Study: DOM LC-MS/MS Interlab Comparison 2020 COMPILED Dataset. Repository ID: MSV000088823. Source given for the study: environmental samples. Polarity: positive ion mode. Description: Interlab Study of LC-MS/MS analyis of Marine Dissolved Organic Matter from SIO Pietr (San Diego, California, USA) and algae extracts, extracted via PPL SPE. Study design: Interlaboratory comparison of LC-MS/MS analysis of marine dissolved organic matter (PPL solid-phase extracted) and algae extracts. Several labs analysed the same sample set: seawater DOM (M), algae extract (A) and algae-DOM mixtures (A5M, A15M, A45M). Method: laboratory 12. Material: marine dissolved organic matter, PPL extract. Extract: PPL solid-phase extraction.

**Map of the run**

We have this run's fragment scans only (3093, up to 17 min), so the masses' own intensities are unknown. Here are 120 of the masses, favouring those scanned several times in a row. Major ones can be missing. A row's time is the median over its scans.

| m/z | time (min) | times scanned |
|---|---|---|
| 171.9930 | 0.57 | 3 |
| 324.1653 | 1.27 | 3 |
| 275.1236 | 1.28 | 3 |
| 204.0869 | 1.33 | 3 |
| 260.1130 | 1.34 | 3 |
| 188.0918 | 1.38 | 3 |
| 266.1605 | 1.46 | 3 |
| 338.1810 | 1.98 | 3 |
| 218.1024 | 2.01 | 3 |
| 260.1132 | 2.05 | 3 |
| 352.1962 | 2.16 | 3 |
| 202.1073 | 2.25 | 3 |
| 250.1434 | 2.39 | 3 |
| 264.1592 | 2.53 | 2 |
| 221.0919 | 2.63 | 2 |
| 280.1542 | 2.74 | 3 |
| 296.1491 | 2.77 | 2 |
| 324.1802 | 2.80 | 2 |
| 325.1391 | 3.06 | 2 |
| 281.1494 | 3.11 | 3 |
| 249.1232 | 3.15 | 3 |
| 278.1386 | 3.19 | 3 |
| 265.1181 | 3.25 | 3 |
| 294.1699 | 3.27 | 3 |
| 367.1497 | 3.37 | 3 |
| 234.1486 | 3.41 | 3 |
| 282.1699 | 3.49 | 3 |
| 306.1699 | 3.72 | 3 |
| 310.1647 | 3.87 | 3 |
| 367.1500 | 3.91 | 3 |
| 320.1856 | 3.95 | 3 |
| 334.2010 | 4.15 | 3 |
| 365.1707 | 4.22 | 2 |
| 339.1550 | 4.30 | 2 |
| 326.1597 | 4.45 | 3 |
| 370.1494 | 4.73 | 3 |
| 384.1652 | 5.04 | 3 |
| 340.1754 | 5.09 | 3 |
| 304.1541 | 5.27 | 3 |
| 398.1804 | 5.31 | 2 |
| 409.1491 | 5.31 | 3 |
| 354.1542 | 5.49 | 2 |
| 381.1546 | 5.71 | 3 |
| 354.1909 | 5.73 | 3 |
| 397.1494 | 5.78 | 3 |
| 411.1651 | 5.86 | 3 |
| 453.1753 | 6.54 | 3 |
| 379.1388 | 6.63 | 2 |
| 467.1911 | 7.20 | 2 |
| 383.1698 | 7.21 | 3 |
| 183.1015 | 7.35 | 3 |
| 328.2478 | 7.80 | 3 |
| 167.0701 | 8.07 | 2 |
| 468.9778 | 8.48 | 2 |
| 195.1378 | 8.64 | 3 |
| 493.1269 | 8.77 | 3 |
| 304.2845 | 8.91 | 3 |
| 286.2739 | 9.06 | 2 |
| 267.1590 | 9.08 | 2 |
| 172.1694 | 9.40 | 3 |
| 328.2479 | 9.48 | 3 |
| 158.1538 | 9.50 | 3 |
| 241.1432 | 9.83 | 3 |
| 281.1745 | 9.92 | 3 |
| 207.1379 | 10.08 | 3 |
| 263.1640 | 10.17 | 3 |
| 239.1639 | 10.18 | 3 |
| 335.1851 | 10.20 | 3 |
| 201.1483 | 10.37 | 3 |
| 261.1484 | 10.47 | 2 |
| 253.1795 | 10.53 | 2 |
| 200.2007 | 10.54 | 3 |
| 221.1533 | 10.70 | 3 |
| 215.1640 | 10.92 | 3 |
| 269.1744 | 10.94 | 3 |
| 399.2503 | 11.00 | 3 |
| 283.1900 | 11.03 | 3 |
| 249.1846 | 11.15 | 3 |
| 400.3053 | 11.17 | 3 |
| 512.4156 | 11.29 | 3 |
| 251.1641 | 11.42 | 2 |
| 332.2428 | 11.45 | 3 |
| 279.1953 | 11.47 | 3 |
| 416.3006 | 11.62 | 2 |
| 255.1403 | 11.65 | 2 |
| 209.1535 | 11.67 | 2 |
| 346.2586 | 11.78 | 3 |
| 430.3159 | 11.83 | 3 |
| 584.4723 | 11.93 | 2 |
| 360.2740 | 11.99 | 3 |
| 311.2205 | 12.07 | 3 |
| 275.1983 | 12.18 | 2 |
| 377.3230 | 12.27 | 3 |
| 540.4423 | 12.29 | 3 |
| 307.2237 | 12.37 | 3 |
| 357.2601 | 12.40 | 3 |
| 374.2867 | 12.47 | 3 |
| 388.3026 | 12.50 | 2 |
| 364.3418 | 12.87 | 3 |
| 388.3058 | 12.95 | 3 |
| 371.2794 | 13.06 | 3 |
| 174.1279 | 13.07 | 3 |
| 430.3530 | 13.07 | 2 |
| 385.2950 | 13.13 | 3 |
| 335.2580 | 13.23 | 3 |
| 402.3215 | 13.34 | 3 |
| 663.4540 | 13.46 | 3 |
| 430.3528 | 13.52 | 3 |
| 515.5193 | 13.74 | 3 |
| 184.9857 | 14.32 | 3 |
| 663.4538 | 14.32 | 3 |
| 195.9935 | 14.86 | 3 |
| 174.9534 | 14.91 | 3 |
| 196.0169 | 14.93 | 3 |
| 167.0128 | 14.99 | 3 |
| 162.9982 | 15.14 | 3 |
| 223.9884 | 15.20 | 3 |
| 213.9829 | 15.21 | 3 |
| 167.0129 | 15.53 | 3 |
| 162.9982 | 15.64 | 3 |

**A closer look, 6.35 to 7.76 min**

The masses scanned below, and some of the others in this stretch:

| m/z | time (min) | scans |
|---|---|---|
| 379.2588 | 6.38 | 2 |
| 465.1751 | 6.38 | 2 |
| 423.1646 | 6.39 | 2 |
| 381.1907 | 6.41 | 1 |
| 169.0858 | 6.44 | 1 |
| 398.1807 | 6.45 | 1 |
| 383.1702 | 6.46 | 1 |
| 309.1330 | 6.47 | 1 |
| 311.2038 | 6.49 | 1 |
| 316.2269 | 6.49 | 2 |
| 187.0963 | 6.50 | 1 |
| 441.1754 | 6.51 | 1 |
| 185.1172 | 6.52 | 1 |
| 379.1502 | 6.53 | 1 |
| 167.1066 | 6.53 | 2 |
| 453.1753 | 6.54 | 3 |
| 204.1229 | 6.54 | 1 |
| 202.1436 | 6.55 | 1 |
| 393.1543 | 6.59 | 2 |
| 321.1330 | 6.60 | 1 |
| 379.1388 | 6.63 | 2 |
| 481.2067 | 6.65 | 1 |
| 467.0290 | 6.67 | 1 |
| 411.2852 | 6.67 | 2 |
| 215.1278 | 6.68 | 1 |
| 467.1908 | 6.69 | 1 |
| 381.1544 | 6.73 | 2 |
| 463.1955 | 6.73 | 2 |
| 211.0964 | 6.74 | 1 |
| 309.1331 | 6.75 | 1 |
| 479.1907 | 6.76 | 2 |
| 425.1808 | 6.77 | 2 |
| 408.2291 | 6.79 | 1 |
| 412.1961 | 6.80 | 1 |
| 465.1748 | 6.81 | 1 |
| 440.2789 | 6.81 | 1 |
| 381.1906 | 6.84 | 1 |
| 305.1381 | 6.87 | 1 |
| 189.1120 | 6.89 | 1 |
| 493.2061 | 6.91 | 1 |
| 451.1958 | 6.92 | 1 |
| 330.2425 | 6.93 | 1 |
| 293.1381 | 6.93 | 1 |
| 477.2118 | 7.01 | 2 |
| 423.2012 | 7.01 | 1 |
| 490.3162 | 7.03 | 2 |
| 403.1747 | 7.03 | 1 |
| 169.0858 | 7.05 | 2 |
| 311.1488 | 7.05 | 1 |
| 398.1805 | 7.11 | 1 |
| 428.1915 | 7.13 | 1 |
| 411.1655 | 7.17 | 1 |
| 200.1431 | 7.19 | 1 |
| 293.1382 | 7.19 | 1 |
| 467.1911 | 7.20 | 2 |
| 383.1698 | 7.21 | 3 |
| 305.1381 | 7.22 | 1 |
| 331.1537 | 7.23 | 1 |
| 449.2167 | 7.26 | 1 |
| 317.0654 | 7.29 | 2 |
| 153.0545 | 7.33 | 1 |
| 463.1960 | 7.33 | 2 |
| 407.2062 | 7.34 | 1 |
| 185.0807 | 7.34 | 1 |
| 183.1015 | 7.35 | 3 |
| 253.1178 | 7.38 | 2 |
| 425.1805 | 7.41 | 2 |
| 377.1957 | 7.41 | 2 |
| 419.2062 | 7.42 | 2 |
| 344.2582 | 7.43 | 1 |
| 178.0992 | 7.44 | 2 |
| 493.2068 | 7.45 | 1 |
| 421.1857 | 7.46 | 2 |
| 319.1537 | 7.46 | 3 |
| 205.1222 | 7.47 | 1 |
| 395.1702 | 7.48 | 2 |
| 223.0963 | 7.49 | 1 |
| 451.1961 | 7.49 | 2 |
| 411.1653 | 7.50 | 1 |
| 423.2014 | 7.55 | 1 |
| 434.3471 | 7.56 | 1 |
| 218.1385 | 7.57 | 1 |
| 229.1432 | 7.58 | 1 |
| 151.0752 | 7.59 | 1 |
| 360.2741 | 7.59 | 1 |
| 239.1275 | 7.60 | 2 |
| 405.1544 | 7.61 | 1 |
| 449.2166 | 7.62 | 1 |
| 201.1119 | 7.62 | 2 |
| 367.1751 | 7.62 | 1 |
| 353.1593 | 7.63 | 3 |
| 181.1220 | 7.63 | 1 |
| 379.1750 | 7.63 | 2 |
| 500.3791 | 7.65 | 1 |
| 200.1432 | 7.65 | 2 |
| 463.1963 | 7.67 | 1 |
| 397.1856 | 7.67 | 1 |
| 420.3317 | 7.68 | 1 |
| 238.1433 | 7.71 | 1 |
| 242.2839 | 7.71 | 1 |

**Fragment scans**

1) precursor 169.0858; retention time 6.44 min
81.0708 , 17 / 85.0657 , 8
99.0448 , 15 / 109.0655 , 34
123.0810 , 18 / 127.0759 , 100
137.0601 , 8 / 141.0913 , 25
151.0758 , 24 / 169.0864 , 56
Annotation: Ion C9H13O3+, likely [M+H]+ of C9H12O3; structure open. Estimated probability 0.92.
Annotated peaks: 81.0708 = C6H9+ loss of C3H4O3; 85.0657 = C5H9O+ loss of C4H4O2; 99.0448 = C5H7O2+ loss of C4H6O; 109.0655 = C7H9O+ loss of C2H4O2; 127.0759 = C7H11O2+ loss of C2H2O; 137.0601 = C8H9O2+ loss of CH4O; 141.0913 = C8H13O2+ loss of CO; 151.0758 = C9H11O2+ loss of H2O; 169.0864 = C9H13O3+ (precursor)
Chance of each structure for C9H12O3 [M+H]+: 3-methyl-4,7-dioxooct-2-enal, CC(=O)CCC(=O)C(C)=CC=O: 0.06; 3-acetyl-4-methylhex-3-ene-2,5-dione, CC(=O)C(C)=C(C(C)=O)C(C)=O: 0.05; 4-acetylhept-3-ene-2,6-dione, CC(=O)C=C(CC(C)=O)C(C)=O: 0.04; CC(=O)C1=C(C)OC2OCCC12: 0.04; not listed: 0.81

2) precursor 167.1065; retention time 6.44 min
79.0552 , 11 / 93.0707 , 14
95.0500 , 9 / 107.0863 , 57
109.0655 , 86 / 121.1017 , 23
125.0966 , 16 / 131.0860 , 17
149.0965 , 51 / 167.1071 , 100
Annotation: Composition C10H15O2+; not identified further. Estimated probability 1.00.
Annotated peaks: 79.0552 = C6H7+ loss of C4H8O2; 93.0707 = C7H9+ loss of C3H6O2; 95.0500 = C6H7O+ loss of C4H8O; 107.0863 = C8H11+ loss of C2H4O2; 109.0655 = C7H9O+ loss of C3H6O; 125.0966 = C8H13O+ loss of C2H2O; 131.0860 = C10H11+ loss of 2 H2O; 149.0965 = C10H13O+ loss of H2O; 167.1071 = C10H15O2+ (precursor)

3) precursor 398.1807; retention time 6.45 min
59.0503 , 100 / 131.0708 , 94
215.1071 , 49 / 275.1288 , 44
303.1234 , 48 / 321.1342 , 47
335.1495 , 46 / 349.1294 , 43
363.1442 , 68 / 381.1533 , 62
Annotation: Ion C19H28NO8+, likely [M+NH4]+ of C19H24O8; structure open. Estimated probability 1.00.
Annotated peaks: 59.0503 = C3H7O+; 131.0708 = C6H11O3+; 215.1071 = C14H15O2+; 275.1288 = C16H19O4+; 303.1234 = C17H19O5+; 321.1342 = C17H21O6+ loss of C2H7NO2; 335.1495 = C18H23O6+ loss of CH5NO2; 349.1294 = C18H21O7+; 363.1442 = C19H23O7+ loss of H2O + NH3

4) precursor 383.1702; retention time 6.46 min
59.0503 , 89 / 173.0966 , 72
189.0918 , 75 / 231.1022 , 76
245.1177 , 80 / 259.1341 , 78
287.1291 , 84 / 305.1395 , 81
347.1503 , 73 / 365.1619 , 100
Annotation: Ion C19H27O8+, likely [M+H]+ of C19H26O8; structure open. Estimated probability 0.93.
Annotated peaks: 59.0503 = C3H7O+; 173.0966 = C12H13O+; 189.0918 = C12H13O2+; 231.1022 = C14H15O3+; 245.1177 = C15H17O3+; 259.1341 = C16H19O3+; 287.1291 = C17H19O4+; 305.1395 = C17H21O5+ loss of C2H6O3; 347.1503 = C19H23O6+ loss of 2 H2O; 365.1619 = C19H25O7+ loss of H2O

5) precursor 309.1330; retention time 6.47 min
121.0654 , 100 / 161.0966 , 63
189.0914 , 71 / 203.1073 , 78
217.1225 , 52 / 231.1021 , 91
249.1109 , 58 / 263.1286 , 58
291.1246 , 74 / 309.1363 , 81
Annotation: Ion C16H21O6+, likely [M+H]+ of C16H20O6; structure open. Estimated probability 0.91.
Annotated peaks: 121.0654 = C8H9O+; 161.0966 = C11H13O+; 189.0914 = C12H13O2+; 203.1073 = C13H15O2+; 217.1225 = C14H17O2+ loss of C2H4O4; 231.1021 = C14H15O3+ loss of C2H6O3; 263.1286 = C15H19O4+ loss of CH2O2; 291.1246 = C16H19O5+ loss of H2O; 309.1363 = C16H21O6+ (precursor)

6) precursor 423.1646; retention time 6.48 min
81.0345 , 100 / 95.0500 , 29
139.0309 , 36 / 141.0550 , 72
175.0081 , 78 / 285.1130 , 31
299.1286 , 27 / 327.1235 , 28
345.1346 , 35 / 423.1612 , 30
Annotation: Ion C21H27O9+, likely [M+H]+ of C21H26O9; structure open. Estimated probability 0.92.
Annotated peaks: 81.0345 = C5H5O+; 95.0500 = C6H7O+; 141.0550 = C7H9O3+; 285.1130 = C17H17O4+; 299.1286 = C18H19O4+; 327.1235 = C19H19O5+; 345.1346 = C19H21O6+ loss of C2H6O3

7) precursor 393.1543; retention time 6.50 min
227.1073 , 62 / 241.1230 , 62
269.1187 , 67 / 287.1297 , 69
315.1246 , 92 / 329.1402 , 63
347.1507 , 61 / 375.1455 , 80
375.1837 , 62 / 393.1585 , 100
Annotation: Ion C20H25O8+, likely [M+H]+ of C20H24O8; structure open. Estimated probability 0.87.
Annotated peaks: 227.1073 = C15H15O2+; 241.1230 = C16H17O2+; 269.1187 = C17H17O3+; 287.1297 = C17H19O4+; 315.1246 = C18H19O5+ loss of C2H6O3; 329.1402 = C19H21O5+ loss of CH2O2 + H2O; 347.1507 = C19H23O6+ loss of CH2O2; 375.1455 = C20H23O7+ loss of H2O; 393.1585 = C20H25O8+ (precursor)

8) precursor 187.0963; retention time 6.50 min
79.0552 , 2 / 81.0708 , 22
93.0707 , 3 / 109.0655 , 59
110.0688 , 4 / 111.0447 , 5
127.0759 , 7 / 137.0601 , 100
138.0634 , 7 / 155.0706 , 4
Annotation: Composition C9H15O4+; not identified further. Estimated probability 1.00.
Annotated peaks: 81.0708 = C6H9+; 109.0655 = C7H9O+ loss of C2H6O3; 111.0447 = C6H7O2+ loss of C3H8O2; 127.0759 = C7H11O2+ loss of C2H4O2; 137.0601 = C8H9O2+; 155.0706 = C8H11O3+ loss of CH4O

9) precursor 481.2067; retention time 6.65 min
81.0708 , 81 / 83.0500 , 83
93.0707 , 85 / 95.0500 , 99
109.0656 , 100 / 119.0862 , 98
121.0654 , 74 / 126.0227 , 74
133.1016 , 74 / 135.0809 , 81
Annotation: Ion C24H33O10+, likely [M+H]+ of C24H32O10; structure open. Estimated probability 0.98.
Annotated peaks: 81.0708 = C6H9+; 83.0500 = C5H7O+; 93.0707 = C7H9+; 95.0500 = C6H7O+; 109.0656 = C7H9O+; 119.0862 = C9H11+; 121.0654 = C8H9O+

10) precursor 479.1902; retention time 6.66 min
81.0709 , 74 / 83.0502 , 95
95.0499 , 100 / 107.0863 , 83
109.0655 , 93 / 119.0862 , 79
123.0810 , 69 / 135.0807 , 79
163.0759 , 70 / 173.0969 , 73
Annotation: Ion C24H31O10+, likely [M+H]+ of C24H30O10; structure open. Estimated probability 0.91.
Annotated peaks: 81.0709 = C6H9+; 83.0502 = C5H7O+; 95.0499 = C6H7O+; 107.0863 = C8H11+; 109.0655 = C7H9O+; 119.0862 = C9H11+; 163.0759 = C10H11O2+; 173.0969 = C12H13O+

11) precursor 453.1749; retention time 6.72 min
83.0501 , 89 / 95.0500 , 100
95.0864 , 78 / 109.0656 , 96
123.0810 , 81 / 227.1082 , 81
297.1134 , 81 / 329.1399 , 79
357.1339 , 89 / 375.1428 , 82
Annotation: Ion C22H29O10+, likely [M+H]+ of C22H28O10; structure open. Estimated probability 0.94.
Annotated peaks: 83.0501 = C5H7O+; 95.0500 = C6H7O+; 95.0864 = C7H11+; 109.0656 = C7H9O+; 227.1082 = C15H15O2+; 329.1399 = C19H21O5+; 357.1339 = C20H21O6+

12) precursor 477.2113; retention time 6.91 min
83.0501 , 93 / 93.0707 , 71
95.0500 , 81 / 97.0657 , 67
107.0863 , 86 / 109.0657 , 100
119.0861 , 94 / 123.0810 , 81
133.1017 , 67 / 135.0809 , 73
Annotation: Composition C25H33O9+; not identified further. Estimated probability 0.91.
Annotated peaks: 83.0501 = C5H7O+; 93.0707 = C7H9+; 95.0500 = C6H7O+; 97.0657 = C6H9O+; 107.0863 = C8H11+; 109.0657 = C7H9O+; 119.0861 = C9H11+

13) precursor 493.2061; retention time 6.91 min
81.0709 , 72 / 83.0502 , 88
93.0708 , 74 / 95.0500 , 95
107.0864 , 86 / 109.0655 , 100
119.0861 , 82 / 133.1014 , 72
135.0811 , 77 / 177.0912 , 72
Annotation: Composition C25H33O10+; not identified further. Estimated probability 0.96.
Annotated peaks: 81.0709 = C6H9+; 83.0502 = C5H7O+; 93.0708 = C7H9+; 95.0500 = C6H7O+; 107.0864 = C8H11+; 109.0655 = C7H9O+; 119.0861 = C9H11+; 177.0912 = C11H13O2+

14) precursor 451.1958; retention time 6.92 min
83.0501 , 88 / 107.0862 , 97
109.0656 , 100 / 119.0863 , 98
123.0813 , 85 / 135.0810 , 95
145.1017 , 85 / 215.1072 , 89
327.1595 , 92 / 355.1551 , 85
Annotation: Composition C23H31O9+; not identified further. Estimated probability 1.00.
Annotated peaks: 83.0501 = C5H7O+; 107.0862 = C8H11+; 109.0656 = C7H9O+; 119.0863 = C9H11+; 215.1072 = C14H15O2+; 327.1595 = C20H23O4+; 355.1551 = C21H23O5+

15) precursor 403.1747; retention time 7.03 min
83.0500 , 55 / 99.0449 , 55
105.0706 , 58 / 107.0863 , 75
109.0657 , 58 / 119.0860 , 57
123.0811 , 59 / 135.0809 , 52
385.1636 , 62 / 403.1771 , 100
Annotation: Composition C22H27O7+; not identified further. Estimated probability 1.00.
Annotated peaks: 83.0500 = C5H7O+; 99.0449 = C5H7O2+; 105.0706 = C8H9+; 107.0863 = C8H11+; 109.0657 = C7H9O+; 119.0860 = C9H11+; 403.1771 = C22H27O7+ (precursor)
Chance of each structure for C22H26O7 [M+H]+: C=C(C)C1CCC2=CC(OC2=O)C(C(=C)C)C(=O)C(OC(C)=O)=C(C)C(=O)C1O: 0.08; CC(=O)OC1C2(C(C)C)OC2C2OC23C2(C)CCC4=C(COC4=O)C2C2CC13O2: 0.04; not listed: 0.88

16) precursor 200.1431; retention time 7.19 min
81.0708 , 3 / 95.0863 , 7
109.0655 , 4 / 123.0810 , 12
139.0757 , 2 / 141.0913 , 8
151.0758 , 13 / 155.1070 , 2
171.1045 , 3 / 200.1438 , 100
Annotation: Ion C14H18N+, likely [M+H]+ of C14H17N; structure open.

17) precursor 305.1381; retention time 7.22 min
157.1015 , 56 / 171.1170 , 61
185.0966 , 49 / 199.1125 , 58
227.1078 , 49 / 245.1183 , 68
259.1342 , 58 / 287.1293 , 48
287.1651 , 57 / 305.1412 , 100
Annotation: Composition C17H21O5+; not identified further. Estimated probability 1.00.
Annotated peaks: 157.1015 = C12H13+; 171.1170 = C13H15+; 185.0966 = C13H13O+; 199.1125 = C14H15O+; 227.1078 = C15H15O2+ loss of C2H6O3; 245.1183 = C15H17O3+ loss of C2H4O2; 259.1342 = C16H19O3+ loss of CH2O2; 287.1293 = C17H19O4+ loss of H2O; 305.1412 = C17H21O5+ (precursor)

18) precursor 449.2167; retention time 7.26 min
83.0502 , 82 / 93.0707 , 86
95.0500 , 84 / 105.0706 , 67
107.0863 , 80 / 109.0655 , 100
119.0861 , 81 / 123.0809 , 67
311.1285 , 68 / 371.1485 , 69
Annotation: Ion C24H33O8+, likely [M+H]+ of C24H32O8; structure open. Estimated probability 0.90.
Annotated peaks: 83.0502 = C5H7O+; 93.0707 = C7H9+; 95.0500 = C6H7O+; 105.0706 = C8H9+; 107.0863 = C8H11+; 109.0655 = C7H9O+; 119.0861 = C9H11+

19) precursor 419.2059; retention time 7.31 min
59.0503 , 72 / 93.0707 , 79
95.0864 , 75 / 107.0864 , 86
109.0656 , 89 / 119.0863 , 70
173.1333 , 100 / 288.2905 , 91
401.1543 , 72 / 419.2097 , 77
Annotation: Composition C23H31O7+; not identified further. Estimated probability 0.98.
Annotated peaks: 59.0503 = C3H7O+; 93.0707 = C7H9+; 95.0864 = C7H11+; 107.0864 = C8H11+; 109.0656 = C7H9O+; 119.0863 = C9H11+; 173.1333 = C13H17+; 419.2097 = C23H31O7+ (precursor)

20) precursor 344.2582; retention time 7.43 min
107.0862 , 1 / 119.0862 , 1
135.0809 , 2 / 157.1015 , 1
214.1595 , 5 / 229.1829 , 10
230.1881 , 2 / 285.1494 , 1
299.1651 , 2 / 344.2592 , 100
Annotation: Composition C22H34NO2+; not identified further. Estimated probability 0.99.
Annotated peaks: 107.0862 = C8H11+; 119.0862 = C9H11+; 157.1015 = C12H13+; 214.1595 = C15H20N+; 229.1829 = C16H23N+•; 344.2592 = C22H34NO2+ (precursor)

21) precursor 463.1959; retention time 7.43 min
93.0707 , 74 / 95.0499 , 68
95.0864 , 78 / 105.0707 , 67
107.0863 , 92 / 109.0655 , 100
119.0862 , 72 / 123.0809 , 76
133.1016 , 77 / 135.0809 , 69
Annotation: Ion C24H31O9+, likely [M+H]+ of C24H30O9; structure open. Estimated probability 0.71.
Annotated peaks: 93.0707 = C7H9+; 95.0499 = C6H7O+; 95.0864 = C7H11+; 105.0707 = C8H9+; 107.0863 = C8H11+; 109.0655 = C7H9O+; 119.0862 = C9H11+

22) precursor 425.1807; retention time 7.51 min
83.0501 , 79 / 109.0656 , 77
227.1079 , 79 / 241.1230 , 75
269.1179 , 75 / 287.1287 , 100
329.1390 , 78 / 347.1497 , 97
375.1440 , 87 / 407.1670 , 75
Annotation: Composition C21H29O9+; not identified further. Estimated probability 0.99.
Annotated peaks: 83.0501 = C5H7O+; 109.0656 = C7H9O+; 227.1079 = C15H15O2+; 241.1230 = C16H17O2+; 287.1287 = C17H19O4+; 329.1390 = C19H21O5+; 347.1497 = C19H23O6+ loss of C2H6O3

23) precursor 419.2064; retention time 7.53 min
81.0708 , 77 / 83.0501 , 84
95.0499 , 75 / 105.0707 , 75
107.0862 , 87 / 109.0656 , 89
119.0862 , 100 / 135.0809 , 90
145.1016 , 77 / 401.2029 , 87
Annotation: Composition C23H31O7+; not identified further. Estimated probability 0.99.
Annotated peaks: 81.0708 = C6H9+; 83.0501 = C5H7O+; 95.0499 = C6H7O+; 105.0707 = C8H9+; 107.0862 = C8H11+; 109.0656 = C7H9O+; 119.0862 = C9H11+
Chance of each structure for C23H30O7 [M+H]+: CC(C)OC1C2(C(C)C)OC2C2OC23C12OC2CC1(O)C2=C(CCC13C)C(=O)OC2: 0.06; CC(C)OC1C2(C(C)C)OC2C2OC23C2(C)CC(O)C4=C(COC4=O)C2CC2OC213: 0.04; Picrasin B acetate, COC1=C(C)C2CC(=O)OC3CC4C(C)CC(OC(C)=O)C(=O)C4(C)C(C1=O)C32C: 0.04; not listed: 0.86

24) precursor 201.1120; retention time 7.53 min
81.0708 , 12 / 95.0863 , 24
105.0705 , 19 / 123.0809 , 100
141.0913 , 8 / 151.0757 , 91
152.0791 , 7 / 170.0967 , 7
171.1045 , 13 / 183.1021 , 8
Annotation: Composition C10H17O4+; not identified further. Estimated probability 1.00.
Annotated peaks: 81.0708 = C6H9+; 95.0863 = C7H11+; 105.0705 = C8H9+; 141.0913 = C8H13O2+ loss of C2H4O2; 151.0757 = C9H11O2+; 183.1021 = C10H15O3+ loss of H2O

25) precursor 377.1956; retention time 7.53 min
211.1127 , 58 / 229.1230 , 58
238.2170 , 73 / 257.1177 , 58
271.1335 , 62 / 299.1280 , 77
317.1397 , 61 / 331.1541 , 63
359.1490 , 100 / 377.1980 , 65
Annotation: Ion C21H29O6+, likely [M+H]+ of C21H28O6; structure open. Estimated probability 0.83.
Annotated peaks: 211.1127 = C15H15O+; 229.1230 = C15H17O2+; 257.1177 = C16H17O3+; 271.1335 = C17H19O3+; 299.1280 = C18H19O4+; 317.1397 = C18H21O5+ loss of C3H8O; 377.1980 = C21H29O6+ (precursor)

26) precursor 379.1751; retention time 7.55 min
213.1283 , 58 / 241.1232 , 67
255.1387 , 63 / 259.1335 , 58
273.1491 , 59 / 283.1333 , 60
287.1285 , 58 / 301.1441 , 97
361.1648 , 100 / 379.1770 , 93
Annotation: Ion C20H27O7+, likely [M+H]+ of C20H26O7; structure open. Estimated probability 0.88.
Annotated peaks: 213.1283 = C15H17O+; 241.1232 = C16H17O2+; 255.1387 = C17H19O2+; 259.1335 = C16H19O3+; 273.1491 = C17H21O3+; 283.1333 = C18H19O3+; 287.1285 = C17H19O4+ loss of C3H8O3; 301.1441 = C18H21O4+ loss of C2H6O3; 361.1648 = C20H25O6+ loss of H2O; 379.1770 = C20H27O7+ (precursor)

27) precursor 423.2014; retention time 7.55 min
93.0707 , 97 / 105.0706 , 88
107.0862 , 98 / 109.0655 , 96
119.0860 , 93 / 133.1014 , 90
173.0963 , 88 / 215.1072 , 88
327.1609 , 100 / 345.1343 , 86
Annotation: Ion C22H31O8+, likely [M+H]+ of C22H30O8; structure open. Estimated probability 0.93.
Annotated peaks: 93.0707 = C7H9+; 105.0706 = C8H9+; 107.0862 = C8H11+; 109.0655 = C7H9O+; 119.0860 = C9H11+; 173.0963 = C12H13O+; 215.1072 = C14H15O2+; 327.1609 = C20H23O4+; 345.1343 = C19H21O6+

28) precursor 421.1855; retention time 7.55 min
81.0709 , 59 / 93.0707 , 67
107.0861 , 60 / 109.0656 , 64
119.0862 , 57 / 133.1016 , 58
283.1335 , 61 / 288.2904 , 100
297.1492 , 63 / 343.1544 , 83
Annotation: Ion C22H29O8+, likely [M+H]+ of C22H28O8; structure open. Estimated probability 0.86.
Annotated peaks: 81.0709 = C6H9+; 93.0707 = C7H9+; 107.0861 = C8H11+; 109.0656 = C7H9O+; 119.0862 = C9H11+; 283.1335 = C18H19O3+; 297.1492 = C19H21O3+; 343.1544 = C20H23O5+ loss of C2H6O3

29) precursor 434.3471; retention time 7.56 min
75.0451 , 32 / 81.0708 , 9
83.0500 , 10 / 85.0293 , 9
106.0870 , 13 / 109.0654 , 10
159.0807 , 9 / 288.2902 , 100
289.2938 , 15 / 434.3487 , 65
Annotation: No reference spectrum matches. Candidate ion formulas, none certain: C23H48NO6+ 0.75. Under C23H48NO6+: assigned product ions: 288.2902 C17H38NO2+, 159.0807 C11H11O+, 109.0654 C7H9O+, 85.0293 C4H5O2+, 83.0500 C5H7O+, 81.0708 C6H9+, 75.0451 C3H7O2+. Mass differences fit C6H10O4 to 288.2902.

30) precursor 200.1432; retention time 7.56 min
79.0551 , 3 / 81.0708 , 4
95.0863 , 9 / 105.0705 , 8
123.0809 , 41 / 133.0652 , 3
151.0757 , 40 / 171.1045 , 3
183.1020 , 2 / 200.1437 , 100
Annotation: Composition C14H18N+; not identified further.

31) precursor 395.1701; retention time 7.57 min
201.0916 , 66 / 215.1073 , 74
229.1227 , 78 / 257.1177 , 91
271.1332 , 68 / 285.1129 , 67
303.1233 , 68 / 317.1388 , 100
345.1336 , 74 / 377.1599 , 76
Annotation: Ion C20H27O8+, likely [M+H]+ of C20H26O8; structure open. Estimated probability 0.95.
Annotated peaks: 201.0916 = C13H13O2+; 215.1073 = C14H15O2+; 229.1227 = C15H17O2+; 257.1177 = C16H17O3+; 271.1332 = C17H19O3+; 285.1129 = C17H17O4+; 303.1233 = C17H19O5+ loss of C3H8O3; 317.1388 = C18H21O5+ loss of C2H6O3; 345.1336 = C19H21O6+; 377.1599 = C20H25O7+ loss of H2O

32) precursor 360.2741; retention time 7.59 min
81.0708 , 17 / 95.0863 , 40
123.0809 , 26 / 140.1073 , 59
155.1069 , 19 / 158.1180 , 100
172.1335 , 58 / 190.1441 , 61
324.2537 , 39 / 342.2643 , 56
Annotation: Ion C19H38NO5+, likely [M+H]+ of C19H37NO5; structure open. Estimated probability 0.96.
Annotated peaks: 81.0708 = C6H9+; 95.0863 = C7H11+; 140.1073 = C8H14NO+; 155.1069 = C9H15O2+; 158.1180 = C8H16NO2+; 172.1335 = C9H18NO2+; 190.1441 = C9H20NO3+; 324.2537 = C19H34NO3+ loss of 2 H2O; 342.2643 = C19H36NO4+ loss of H2O

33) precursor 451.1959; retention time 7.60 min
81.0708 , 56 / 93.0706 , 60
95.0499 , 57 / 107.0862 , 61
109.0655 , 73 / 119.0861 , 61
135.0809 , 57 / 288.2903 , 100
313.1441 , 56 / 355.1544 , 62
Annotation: Ion C23H31O9+, likely [M+H]+ of C23H30O9; structure open. Estimated probability 0.92.
Annotated peaks: 81.0708 = C6H9+; 93.0706 = C7H9+; 95.0499 = C6H7O+; 107.0862 = C8H11+; 109.0655 = C7H9O+; 119.0861 = C9H11+; 313.1441 = C19H21O4+; 355.1544 = C21H23O5+

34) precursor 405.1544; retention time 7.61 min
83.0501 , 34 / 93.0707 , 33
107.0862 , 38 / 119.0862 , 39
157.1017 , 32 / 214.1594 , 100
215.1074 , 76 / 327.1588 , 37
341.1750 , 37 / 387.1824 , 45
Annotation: Composition C21H25O8+; not identified further. May be an in-source fragment. Estimated probability 0.96.
Annotated peaks: 83.0501 = C5H7O+; 93.0707 = C7H9+; 107.0862 = C8H11+; 119.0862 = C9H11+; 157.1017 = C12H13+; 215.1074 = C14H15O2+

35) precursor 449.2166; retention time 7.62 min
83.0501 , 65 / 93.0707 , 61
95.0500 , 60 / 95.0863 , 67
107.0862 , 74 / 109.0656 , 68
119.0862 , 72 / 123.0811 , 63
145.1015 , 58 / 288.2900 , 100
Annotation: Ion C24H33O8+, likely [M+H]+ of C24H32O8; structure open. Estimated probability 0.90.
Annotated peaks: 83.0501 = C5H7O+; 93.0707 = C7H9+; 95.0500 = C6H7O+; 95.0863 = C7H11+; 107.0862 = C8H11+; 109.0656 = C7H9O+; 119.0862 = C9H11+

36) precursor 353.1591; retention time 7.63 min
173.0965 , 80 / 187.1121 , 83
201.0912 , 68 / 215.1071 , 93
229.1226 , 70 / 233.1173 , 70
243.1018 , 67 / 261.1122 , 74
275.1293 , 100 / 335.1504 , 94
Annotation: Ion C18H25O7+, likely [M+H]+ of C18H24O7; structure open. Estimated probability 0.87.
Annotated peaks: 173.0965 = C12H13O+; 187.1121 = C13H15O+; 201.0912 = C13H13O2+; 215.1071 = C14H15O2+; 229.1226 = C15H17O2+; 243.1018 = C15H15O3+; 275.1293 = C16H19O4+ loss of C2H6O3; 335.1504 = C18H23O6+ loss of H2O

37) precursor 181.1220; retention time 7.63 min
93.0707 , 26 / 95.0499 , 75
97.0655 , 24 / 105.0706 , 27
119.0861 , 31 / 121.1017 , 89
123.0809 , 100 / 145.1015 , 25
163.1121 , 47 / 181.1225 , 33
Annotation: Composition C11H17O2+; not identified further. Estimated probability 1.00.
Annotated peaks: 93.0707 = C7H9+ loss of C4H8O2; 95.0499 = C6H7O+ loss of C5H10O; 97.0655 = C6H9O+ loss of C5H8O; 105.0706 = C8H9+ loss of C3H8O2; 119.0861 = C9H11+ loss of C2H6O2; 163.1121 = C11H15O+ loss of H2O; 181.1225 = C11H17O2+ (precursor)

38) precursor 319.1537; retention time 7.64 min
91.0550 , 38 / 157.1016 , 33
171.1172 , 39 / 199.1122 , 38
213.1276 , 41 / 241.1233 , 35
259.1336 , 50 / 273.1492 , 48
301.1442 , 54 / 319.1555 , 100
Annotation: Composition C18H23O5+; not identified further. Estimated probability 1.00.
Annotated peaks: 91.0550 = C7H7+; 157.1016 = C12H13+; 171.1172 = C13H15+; 199.1122 = C14H15O+; 213.1276 = C15H17O+; 241.1233 = C16H17O2+ loss of C2H6O3; 259.1336 = C16H19O3+ loss of C2H4O2; 273.1492 = C17H21O3+ loss of CH2O2; 301.1442 = C18H21O4+ loss of H2O; 319.1555 = C18H23O5+ (precursor)

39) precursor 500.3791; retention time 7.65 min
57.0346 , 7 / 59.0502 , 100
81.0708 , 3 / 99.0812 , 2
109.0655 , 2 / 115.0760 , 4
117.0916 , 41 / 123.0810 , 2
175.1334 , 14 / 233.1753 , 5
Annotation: Tentatively PPG (8), CC(O)COC(C)COC(C)COC(C)COC(C)COC(C)COC(C)COC(C)CO (C24H50O9, [M+NH4]+). Estimated probability 0.70. Class: Organooxygen compounds.
Annotated peaks: 57.0346 = C3H5O+; 59.0502 = C3H7O+; 117.0916 = C6H13O2+; 175.1334 = C9H19O3+; 233.1753 = C12H25O4+
Chance of each structure for C24H50O9 [M+NH4]+: PPG (8), CC(O)COC(C)COC(C)COC(C)COC(C)COC(C)COC(C)COC(C)CO: 0.70; CC(O)COC(C)COC(C)COC(C)COCC(C)OCC(C)OCC(C)OCC(C)O: 0.06; not listed: 0.24

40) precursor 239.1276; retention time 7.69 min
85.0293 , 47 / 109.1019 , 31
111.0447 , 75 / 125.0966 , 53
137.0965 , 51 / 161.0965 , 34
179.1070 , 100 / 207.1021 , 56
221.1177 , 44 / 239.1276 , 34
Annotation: Composition C13H19O4+; not identified further. Estimated probability 1.00.
Annotated peaks: 85.0293 = C4H5O2+; 109.1019 = C8H13+; 111.0447 = C6H7O2+; 125.0966 = C8H13O+; 137.0965 = C9H13O+; 161.0965 = C11H13O+ loss of C2H6O3; 179.1070 = C11H15O2+ loss of C2H4O2; 207.1021 = C12H15O3+ loss of CH4O; 221.1177 = C13H17O3+ loss of H2O; 239.1276 = C13H19O4+ (precursor)

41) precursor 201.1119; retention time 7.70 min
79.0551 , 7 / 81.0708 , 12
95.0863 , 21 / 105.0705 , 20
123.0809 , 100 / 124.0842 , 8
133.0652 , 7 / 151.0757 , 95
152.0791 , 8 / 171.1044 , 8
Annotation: Composition C10H17O4+; not identified further. Estimated probability 1.00.
Annotated peaks: 79.0551 = C6H7+; 81.0708 = C6H9+; 95.0863 = C7H11+; 105.0705 = C8H9+; 133.0652 = C9H9O+; 151.0757 = C9H11O2+

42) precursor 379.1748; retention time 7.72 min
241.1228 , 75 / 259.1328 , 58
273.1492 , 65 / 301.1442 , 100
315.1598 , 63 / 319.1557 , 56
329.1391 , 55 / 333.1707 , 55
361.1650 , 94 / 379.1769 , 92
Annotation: Composition C20H27O7+; not identified further. Estimated probability 1.00.
Annotated peaks: 241.1228 = C16H17O2+; 273.1492 = C17H21O3+; 301.1442 = C18H21O4+ loss of C2H6O3; 315.1598 = C19H23O4+ loss of CH2O2 + H2O; 319.1557 = C18H23O5+ loss of C2H4O2; 329.1391 = C19H21O5+; 333.1707 = C19H25O5+ loss of CH2O2; 361.1650 = C20H25O6+ loss of H2O; 379.1769 = C20H27O7+ (precursor)

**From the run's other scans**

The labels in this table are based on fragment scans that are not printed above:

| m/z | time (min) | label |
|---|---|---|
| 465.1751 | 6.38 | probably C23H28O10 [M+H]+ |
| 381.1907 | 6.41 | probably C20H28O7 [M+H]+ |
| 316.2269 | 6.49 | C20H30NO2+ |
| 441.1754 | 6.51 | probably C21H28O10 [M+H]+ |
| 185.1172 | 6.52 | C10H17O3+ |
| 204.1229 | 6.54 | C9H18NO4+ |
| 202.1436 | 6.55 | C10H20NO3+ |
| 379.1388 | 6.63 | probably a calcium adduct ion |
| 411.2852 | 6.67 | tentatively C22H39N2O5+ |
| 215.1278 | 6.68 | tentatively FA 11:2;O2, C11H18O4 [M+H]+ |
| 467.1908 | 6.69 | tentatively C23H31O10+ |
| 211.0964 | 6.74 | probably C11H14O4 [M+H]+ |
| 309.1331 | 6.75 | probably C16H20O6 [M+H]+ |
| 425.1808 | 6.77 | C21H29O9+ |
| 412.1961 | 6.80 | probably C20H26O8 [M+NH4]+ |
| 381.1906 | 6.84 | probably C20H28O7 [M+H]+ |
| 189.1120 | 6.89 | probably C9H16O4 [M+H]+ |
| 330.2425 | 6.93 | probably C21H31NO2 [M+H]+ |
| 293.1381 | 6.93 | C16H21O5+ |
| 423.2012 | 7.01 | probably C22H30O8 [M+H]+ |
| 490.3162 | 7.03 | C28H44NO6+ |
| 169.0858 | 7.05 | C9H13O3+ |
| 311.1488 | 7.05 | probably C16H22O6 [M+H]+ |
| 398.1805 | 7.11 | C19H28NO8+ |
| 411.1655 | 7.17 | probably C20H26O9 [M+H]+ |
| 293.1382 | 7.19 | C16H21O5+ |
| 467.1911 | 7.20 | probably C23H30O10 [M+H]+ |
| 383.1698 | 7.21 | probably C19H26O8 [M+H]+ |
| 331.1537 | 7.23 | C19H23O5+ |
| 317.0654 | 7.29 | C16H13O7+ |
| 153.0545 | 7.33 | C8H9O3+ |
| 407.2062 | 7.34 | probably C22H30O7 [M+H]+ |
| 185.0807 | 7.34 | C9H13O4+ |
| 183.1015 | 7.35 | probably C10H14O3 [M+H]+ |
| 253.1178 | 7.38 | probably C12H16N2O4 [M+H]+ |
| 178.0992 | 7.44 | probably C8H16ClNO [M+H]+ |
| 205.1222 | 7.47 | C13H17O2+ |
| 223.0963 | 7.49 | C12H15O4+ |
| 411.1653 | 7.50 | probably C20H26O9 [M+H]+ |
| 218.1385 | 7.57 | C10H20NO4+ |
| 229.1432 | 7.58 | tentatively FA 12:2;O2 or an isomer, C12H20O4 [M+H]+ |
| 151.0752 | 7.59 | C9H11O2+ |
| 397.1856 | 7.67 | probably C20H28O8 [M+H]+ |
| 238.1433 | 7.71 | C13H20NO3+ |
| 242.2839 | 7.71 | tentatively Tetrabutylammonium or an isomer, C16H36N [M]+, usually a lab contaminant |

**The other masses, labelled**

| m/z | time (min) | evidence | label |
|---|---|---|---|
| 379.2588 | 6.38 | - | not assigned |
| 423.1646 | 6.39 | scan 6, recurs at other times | probably C21H26O9 [M+H]+ (perhaps background, or a peak's tail) |
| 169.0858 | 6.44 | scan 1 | probably C9H12O3 [M+H]+ |
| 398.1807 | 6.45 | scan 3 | probably C19H24O8 [M+NH4]+ |
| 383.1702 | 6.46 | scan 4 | probably C19H26O8 [M+H]+ |
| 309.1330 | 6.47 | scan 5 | probably C16H20O6 [M+H]+ |
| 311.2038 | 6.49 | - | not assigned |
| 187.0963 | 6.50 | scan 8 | C9H15O4+ |
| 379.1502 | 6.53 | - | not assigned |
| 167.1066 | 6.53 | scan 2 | C10H15O2+ |
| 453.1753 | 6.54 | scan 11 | probably C22H28O10 [M+H]+ |
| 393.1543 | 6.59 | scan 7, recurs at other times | probably C20H24O8 [M+H]+ (perhaps background, or a peak's tail) |
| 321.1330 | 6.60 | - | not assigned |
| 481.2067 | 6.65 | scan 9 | probably C24H32O10 [M+H]+ |
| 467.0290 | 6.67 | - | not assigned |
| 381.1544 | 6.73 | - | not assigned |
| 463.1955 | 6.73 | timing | probably [M+H-H2O]+ of the molecule that gives 481.2067 (C24H32O10) |
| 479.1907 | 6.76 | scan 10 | probably C24H30O10 [M+H]+ |
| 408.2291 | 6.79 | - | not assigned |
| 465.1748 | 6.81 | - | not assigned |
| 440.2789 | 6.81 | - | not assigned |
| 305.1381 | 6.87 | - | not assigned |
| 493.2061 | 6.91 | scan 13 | C25H33O10+ |
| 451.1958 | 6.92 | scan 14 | C23H31O9+ |
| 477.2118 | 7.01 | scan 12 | C25H33O9+ |
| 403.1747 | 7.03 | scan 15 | C22H27O7+ |
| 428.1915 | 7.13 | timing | probably [M+NH4]+ of the molecule that gives 411.1655 (C20H26O9) |
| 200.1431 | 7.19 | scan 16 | probably C14H17N [M+H]+ |
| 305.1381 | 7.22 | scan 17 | C17H21O5+ |
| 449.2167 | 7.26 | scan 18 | probably C24H32O8 [M+H]+ |
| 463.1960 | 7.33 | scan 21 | probably C24H30O9 [M+H]+ |
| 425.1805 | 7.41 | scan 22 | C21H29O9+ |
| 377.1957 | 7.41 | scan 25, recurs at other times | probably C21H28O6 [M+H]+ (perhaps background, or a peak's tail) |
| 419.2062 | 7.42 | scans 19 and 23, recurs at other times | C23H31O7+ (perhaps background, or a peak's tail) |
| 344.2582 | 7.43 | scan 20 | C22H34NO2+ |
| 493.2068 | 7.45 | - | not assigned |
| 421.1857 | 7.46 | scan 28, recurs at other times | probably C22H28O8 [M+H]+ (perhaps background, or a peak's tail) |
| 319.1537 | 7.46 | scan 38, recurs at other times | C18H23O5+ (perhaps background, or a peak's tail) |
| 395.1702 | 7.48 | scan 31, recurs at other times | probably C20H26O8 [M+H]+ (perhaps background, or a peak's tail) |
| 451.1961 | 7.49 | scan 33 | probably C23H30O9 [M+H]+ |
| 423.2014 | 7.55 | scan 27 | probably C22H30O8 [M+H]+ |
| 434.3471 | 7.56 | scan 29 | not assigned |
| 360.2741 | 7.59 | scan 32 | probably C19H37NO5 [M+H]+ |
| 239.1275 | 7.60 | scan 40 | C13H19O4+ |
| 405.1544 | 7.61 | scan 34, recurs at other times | probably C21H25O8+ (perhaps background, or a peak's tail) |
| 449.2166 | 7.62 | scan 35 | probably C24H32O8 [M+H]+ |
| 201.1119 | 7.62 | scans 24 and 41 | C10H17O4+ |
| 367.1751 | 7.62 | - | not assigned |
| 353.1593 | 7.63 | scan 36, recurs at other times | probably C18H24O7 [M+H]+ (perhaps background, or a peak's tail) |
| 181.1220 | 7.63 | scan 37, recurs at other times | C11H17O2+ (perhaps background, or a peak's tail) |
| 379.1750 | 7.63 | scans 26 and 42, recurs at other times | probably C20H26O7 [M+H]+ (perhaps background, or a peak's tail) |
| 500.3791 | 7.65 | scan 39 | tentatively PPG (8), C24H50O9 [M+NH4]+, usually a lab contaminant |
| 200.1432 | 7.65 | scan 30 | probably C14H18N+ |
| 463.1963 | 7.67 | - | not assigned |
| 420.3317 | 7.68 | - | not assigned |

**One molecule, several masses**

- At 6.65 min, 2 masses probably come from one molecule, C24H32O10: 481.2067 [M+H]+ and 463.1955 [M+H-H2O]+.
- At 7.17 min, 2 masses probably come from one molecule, C20H26O9: 411.1655 [M+H]+ and 428.1915 [M+NH4]+.